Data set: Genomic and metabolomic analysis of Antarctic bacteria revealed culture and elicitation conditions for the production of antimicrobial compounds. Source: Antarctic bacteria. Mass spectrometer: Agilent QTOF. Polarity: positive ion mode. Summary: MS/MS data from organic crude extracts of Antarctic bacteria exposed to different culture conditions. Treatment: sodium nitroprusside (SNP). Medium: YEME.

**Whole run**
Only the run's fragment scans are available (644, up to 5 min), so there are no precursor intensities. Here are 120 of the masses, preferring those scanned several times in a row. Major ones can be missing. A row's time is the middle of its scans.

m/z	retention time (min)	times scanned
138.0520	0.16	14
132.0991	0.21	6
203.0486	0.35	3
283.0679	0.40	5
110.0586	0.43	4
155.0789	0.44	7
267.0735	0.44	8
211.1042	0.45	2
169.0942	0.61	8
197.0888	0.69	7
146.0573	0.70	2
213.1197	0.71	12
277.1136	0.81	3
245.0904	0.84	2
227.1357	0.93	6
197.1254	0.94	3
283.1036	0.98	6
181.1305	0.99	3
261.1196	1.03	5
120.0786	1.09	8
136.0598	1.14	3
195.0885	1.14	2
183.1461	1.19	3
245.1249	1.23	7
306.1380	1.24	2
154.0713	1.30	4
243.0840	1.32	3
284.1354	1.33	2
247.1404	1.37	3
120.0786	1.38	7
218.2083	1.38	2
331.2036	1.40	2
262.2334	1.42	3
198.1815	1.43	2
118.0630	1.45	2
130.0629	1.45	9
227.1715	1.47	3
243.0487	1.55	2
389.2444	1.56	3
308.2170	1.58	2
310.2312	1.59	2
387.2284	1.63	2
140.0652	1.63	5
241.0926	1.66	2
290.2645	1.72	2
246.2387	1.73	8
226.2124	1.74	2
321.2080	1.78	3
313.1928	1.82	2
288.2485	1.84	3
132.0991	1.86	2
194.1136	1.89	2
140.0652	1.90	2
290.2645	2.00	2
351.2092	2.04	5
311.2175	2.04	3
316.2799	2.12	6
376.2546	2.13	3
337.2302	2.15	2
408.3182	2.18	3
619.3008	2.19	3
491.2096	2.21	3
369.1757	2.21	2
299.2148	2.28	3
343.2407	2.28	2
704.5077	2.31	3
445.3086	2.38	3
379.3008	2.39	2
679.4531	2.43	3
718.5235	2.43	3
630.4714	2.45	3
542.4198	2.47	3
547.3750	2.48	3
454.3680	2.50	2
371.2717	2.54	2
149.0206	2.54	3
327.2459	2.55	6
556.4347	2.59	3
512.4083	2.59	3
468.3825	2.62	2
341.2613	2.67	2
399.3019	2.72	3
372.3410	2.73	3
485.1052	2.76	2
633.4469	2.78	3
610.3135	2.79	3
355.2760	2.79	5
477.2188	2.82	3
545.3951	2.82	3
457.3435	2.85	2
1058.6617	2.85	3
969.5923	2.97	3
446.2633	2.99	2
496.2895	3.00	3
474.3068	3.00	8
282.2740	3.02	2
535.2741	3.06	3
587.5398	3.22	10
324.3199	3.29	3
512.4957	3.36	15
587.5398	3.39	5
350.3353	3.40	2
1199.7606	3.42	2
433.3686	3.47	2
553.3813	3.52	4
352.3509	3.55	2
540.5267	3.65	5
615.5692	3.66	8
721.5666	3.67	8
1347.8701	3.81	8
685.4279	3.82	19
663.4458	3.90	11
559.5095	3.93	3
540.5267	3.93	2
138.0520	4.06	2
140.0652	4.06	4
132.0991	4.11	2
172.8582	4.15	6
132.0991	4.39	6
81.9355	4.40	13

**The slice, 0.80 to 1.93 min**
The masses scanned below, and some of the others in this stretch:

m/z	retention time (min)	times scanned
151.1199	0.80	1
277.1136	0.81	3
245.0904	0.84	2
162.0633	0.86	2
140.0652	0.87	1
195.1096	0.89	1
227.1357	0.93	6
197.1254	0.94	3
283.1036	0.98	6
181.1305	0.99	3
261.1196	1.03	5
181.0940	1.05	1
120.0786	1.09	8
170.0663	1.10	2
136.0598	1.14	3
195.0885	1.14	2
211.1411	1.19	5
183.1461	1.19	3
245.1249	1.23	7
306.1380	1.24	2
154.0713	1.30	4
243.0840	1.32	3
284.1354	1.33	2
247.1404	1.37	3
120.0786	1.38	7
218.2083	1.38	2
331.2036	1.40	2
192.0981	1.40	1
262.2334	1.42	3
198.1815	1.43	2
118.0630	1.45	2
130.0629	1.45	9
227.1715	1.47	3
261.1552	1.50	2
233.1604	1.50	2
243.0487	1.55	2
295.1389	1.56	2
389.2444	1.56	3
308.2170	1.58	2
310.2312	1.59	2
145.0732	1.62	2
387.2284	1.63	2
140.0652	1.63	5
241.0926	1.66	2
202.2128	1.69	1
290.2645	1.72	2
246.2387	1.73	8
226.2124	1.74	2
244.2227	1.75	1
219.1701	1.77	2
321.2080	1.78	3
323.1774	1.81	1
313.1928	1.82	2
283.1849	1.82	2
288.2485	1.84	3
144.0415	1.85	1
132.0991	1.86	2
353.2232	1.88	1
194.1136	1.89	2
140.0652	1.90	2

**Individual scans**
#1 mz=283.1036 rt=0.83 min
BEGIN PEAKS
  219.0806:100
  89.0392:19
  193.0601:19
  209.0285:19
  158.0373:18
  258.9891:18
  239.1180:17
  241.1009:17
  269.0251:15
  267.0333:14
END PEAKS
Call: Tentative composition C16H15N2O3+. This scan alone may not settle the call.

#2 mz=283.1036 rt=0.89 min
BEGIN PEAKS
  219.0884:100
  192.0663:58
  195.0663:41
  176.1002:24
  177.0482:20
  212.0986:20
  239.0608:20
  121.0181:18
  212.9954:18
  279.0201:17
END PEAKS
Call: Tentative composition C16H15N2O3+. This scan alone may not settle the call.

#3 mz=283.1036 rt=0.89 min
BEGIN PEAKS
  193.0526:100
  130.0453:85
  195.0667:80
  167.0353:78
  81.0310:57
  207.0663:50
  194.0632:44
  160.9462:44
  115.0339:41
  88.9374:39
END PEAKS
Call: Tentative composition C16H15N2O3+. This scan alone may not settle the call.

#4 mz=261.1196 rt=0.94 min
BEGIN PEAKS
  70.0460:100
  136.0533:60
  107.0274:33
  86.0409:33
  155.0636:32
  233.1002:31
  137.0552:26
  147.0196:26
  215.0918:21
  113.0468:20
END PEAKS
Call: Tentative composition C14H17N2O3+. This scan alone may not settle the call.

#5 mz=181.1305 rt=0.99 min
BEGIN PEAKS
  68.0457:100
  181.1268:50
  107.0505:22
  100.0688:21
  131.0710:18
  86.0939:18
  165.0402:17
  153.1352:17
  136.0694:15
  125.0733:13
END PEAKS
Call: Mass differences fit CO to 153.1352.

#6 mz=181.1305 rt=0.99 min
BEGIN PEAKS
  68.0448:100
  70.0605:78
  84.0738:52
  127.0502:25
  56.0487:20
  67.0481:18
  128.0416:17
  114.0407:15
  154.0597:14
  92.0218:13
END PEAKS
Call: Fragments with one fitting formula: 56.0487 C3H6N+.

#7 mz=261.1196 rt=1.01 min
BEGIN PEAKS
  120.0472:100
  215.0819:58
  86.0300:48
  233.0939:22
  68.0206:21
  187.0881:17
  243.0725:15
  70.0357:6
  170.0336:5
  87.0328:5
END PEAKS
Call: The ion is C14H17N2O3+.

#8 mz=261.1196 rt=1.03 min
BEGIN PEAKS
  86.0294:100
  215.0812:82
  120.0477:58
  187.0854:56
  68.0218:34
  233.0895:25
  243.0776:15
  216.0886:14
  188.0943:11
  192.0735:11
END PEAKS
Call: The ion is C14H17N2O3+.

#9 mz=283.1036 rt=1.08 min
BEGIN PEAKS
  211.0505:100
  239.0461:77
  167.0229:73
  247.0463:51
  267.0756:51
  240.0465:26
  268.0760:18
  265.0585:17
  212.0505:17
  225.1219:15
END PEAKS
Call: Tentative composition C16H15N2O3+. This scan alone may not settle the call.
Peaks:
  m/z 211.0505 C12H7N2O2+ loss of C4H8O
  m/z 239.0461 C13H7N2O3+ loss of C3H8
  m/z 267.0756 C15H11N2O3+ loss of CH4

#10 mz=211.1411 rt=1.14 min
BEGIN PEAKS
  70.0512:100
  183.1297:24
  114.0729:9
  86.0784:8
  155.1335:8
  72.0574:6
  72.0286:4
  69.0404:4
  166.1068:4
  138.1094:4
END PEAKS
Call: Likely formula C11H18N2O2 ([M+H]+, ion C11H19N2O2+). This scan alone may not settle the call.

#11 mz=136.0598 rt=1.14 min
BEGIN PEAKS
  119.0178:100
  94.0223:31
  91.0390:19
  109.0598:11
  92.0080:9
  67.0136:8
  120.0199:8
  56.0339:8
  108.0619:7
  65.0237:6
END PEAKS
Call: Tentative composition C5H6N5+. This scan alone may not settle the call. Much of the strong signal is not assigned to this ion.

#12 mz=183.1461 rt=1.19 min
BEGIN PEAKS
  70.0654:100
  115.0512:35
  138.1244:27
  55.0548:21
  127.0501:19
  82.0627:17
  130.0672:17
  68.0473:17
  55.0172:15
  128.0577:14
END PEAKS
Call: Mass differences fit CH3NO to 138.1244.

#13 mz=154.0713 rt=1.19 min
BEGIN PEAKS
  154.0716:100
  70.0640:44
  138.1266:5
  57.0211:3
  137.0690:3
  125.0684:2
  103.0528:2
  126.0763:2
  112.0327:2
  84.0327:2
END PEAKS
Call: Formula candidates: C4H12NO5+ 0.11.

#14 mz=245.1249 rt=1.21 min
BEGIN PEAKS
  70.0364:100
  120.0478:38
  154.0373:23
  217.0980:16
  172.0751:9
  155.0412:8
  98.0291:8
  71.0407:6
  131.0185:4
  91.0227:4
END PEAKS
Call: Tentative composition C14H17N2O2+. This scan alone may not settle the call. Much of the strong signal is not assigned to this ion.

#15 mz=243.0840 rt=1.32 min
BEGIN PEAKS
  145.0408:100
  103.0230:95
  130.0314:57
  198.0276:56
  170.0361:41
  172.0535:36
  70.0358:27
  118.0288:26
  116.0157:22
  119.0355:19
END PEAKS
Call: Tentative composition C12H11N4O2+. This scan alone may not settle the call.

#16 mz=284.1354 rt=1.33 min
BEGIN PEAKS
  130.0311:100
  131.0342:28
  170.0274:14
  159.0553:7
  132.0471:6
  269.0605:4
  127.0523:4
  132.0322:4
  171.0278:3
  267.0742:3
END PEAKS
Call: The ion is C16H18N3O2+. This scan alone may not settle the call. Much of the strong signal is not assigned to this ion.

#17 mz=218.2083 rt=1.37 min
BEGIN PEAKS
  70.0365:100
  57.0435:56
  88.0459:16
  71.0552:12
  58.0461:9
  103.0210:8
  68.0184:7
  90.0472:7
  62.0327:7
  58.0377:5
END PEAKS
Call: Tentative composition C12H28NO2+. This scan alone may not settle the call. Much of the strong signal is not assigned to this ion.

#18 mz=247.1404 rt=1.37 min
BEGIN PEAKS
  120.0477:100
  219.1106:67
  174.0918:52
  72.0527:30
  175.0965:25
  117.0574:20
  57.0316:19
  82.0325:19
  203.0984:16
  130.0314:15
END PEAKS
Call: Tentative composition C14H19N2O2+. This scan alone may not settle the call.

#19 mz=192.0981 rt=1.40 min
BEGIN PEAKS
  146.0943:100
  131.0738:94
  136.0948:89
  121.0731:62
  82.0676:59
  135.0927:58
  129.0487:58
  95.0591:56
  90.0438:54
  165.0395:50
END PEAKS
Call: Mass differences fit CH2O2 to 146.0943.

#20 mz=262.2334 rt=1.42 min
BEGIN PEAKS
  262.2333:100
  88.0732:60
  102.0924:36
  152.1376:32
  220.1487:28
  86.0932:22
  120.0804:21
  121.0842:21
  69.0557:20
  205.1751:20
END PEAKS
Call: Fragments with one fitting formula: 121.0842 C5H13O3+.

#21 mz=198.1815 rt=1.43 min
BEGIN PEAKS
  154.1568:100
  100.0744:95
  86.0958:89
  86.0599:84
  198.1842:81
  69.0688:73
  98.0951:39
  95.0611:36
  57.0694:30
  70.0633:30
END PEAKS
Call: Fragments with one fitting formula: 70.0633 C4H8N+.

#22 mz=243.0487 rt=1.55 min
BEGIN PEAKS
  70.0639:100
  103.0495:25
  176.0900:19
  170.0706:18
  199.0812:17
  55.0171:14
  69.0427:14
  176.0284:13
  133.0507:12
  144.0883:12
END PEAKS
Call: Fragments with one fitting formula: 55.0171 C3H3O+.

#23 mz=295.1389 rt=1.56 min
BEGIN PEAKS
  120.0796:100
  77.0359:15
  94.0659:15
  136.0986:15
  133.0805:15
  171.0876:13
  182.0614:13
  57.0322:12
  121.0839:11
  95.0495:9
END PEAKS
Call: Formula candidates: C13H19N4O4+ 0.15. Fragments with one fitting formula: 94.0659 C6H8N+, 57.0322 C3H5O+.

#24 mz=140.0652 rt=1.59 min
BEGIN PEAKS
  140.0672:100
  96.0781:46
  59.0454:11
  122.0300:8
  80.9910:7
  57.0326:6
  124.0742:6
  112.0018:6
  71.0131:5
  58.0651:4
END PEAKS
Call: Mass differences fit C3H9N to 80.9910.

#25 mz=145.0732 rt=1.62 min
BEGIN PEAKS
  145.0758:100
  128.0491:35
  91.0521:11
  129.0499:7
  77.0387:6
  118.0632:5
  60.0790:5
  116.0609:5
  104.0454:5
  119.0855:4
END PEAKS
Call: Mass differences fit HCN to 118.0632. Fragments with one fitting formula: 77.0387 C6H5+.

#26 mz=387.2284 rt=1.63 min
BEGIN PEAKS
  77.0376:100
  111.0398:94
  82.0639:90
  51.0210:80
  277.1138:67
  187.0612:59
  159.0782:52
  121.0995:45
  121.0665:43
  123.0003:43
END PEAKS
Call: Unassigned.

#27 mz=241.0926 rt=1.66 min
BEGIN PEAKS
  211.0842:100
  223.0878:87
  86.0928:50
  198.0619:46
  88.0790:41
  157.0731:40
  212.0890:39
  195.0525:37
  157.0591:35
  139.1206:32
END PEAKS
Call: Mass differences fit C2H6O to 195.0525.

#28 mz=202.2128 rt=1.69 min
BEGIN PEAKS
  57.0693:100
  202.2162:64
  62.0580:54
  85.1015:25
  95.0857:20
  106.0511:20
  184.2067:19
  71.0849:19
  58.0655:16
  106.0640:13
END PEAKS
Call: Unassigned.

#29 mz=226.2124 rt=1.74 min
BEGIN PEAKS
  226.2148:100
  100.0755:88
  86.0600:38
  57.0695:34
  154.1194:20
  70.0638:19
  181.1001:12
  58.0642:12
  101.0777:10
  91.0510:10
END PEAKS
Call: Unknown.

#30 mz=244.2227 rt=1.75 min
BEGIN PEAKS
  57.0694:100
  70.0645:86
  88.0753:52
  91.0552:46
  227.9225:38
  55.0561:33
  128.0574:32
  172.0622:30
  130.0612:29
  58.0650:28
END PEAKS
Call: No confident match or formula.

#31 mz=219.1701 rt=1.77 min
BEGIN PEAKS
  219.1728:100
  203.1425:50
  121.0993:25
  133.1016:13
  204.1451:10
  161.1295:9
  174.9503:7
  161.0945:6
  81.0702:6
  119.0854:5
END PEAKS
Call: Fragments with one fitting formula: 81.0702 C6H9+.

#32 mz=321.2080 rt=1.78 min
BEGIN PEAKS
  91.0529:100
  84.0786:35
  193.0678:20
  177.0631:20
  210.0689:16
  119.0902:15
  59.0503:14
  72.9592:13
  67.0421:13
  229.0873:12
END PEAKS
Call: Fragments with one fitting formula: 59.0503 C3H7O+.

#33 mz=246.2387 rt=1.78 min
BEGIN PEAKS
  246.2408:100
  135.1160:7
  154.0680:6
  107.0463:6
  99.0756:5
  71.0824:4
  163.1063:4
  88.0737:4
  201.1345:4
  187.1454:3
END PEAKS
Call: Unknown.

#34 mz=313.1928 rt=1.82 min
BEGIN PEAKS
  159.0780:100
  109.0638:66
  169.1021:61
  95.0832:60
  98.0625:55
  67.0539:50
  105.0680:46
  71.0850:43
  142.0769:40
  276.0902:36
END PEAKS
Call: Fragments with one fitting formula: 71.0850 C5H11+.

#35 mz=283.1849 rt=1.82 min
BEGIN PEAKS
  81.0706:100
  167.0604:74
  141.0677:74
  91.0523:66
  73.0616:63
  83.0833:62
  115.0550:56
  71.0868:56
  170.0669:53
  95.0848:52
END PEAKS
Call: Fragments with one fitting formula: 81.0706 C6H9+, 71.0868 C5H11+.

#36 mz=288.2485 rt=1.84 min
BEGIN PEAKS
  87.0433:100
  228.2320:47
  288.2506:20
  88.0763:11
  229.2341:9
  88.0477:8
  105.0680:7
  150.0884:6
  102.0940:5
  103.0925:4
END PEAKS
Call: Fragments with one fitting formula: 88.0763 C4H10NO+, 87.0433 C4H7O2+.

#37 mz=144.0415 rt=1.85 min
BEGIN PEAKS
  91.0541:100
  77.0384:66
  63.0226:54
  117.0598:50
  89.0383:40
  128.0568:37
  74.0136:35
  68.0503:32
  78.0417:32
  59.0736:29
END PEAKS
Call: Fragments with one fitting formula: 91.0541 C7H7+, 77.0384 C6H5+, 68.0503 C4H6N+.

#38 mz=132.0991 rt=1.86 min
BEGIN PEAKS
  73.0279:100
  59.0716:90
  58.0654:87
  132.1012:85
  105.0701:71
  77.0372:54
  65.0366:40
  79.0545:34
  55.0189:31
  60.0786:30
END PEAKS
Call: Fragments with one fitting formula: 58.0654 C3H8N+.

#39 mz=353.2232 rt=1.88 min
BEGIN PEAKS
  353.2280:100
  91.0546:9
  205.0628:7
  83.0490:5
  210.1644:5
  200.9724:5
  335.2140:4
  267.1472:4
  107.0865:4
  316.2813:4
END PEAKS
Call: Mass differences fit H2O to 335.2140. Fragments with one fitting formula: 107.0865 C8H11+, 91.0546 C7H7+.

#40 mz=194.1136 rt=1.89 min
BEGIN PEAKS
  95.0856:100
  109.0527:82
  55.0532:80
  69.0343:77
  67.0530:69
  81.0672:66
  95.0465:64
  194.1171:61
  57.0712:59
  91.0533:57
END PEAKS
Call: Fragments with one fitting formula: 95.0856 C7H11+, 55.0532 C4H7+.

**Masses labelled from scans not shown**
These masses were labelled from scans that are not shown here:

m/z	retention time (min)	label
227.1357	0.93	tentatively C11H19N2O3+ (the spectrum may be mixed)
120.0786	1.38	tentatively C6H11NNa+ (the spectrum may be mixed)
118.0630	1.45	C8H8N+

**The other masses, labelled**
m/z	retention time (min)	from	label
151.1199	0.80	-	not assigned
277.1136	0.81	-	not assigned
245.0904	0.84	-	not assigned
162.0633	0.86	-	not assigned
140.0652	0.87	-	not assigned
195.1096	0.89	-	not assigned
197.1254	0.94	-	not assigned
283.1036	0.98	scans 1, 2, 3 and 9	tentatively C16H15N2O3+
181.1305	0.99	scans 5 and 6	not assigned
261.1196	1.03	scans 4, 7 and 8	tentatively C14H17N2O3+
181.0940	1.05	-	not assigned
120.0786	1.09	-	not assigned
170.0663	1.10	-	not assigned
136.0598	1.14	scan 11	tentatively C5H6N5+ (the spectrum may be mixed)
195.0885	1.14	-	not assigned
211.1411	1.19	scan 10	probably C11H18N2O2 [M+H]+
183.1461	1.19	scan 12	not assigned
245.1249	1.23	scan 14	tentatively C14H17N2O2+ (the spectrum may be mixed)
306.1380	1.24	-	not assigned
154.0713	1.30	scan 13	not assigned
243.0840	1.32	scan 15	tentatively C12H11N4O2+
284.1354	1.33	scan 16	probably C16H18N3O2+ (the spectrum may be mixed)
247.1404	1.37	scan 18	tentatively C14H19N2O2+
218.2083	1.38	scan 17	tentatively C12H28NO2+ (the spectrum may be mixed)
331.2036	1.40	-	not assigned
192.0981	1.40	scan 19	not assigned
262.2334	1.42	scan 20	not assigned
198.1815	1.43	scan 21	not assigned
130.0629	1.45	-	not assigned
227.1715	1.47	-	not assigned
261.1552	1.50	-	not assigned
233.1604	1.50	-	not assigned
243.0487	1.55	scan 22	not assigned
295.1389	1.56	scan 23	not assigned
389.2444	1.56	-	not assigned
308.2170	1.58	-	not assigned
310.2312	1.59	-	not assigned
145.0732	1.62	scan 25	not assigned
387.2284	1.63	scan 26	not assigned
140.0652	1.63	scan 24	not assigned
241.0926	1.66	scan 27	not assigned
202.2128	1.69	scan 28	not assigned
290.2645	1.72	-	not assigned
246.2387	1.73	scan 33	not assigned
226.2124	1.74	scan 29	not assigned
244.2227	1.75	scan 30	not assigned
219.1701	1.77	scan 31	not assigned
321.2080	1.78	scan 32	not assigned
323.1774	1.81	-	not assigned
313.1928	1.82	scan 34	not assigned
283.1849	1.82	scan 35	not assigned
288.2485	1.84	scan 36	not assigned
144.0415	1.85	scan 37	not assigned
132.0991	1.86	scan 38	not assigned
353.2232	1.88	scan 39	not assigned
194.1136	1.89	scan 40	not assigned
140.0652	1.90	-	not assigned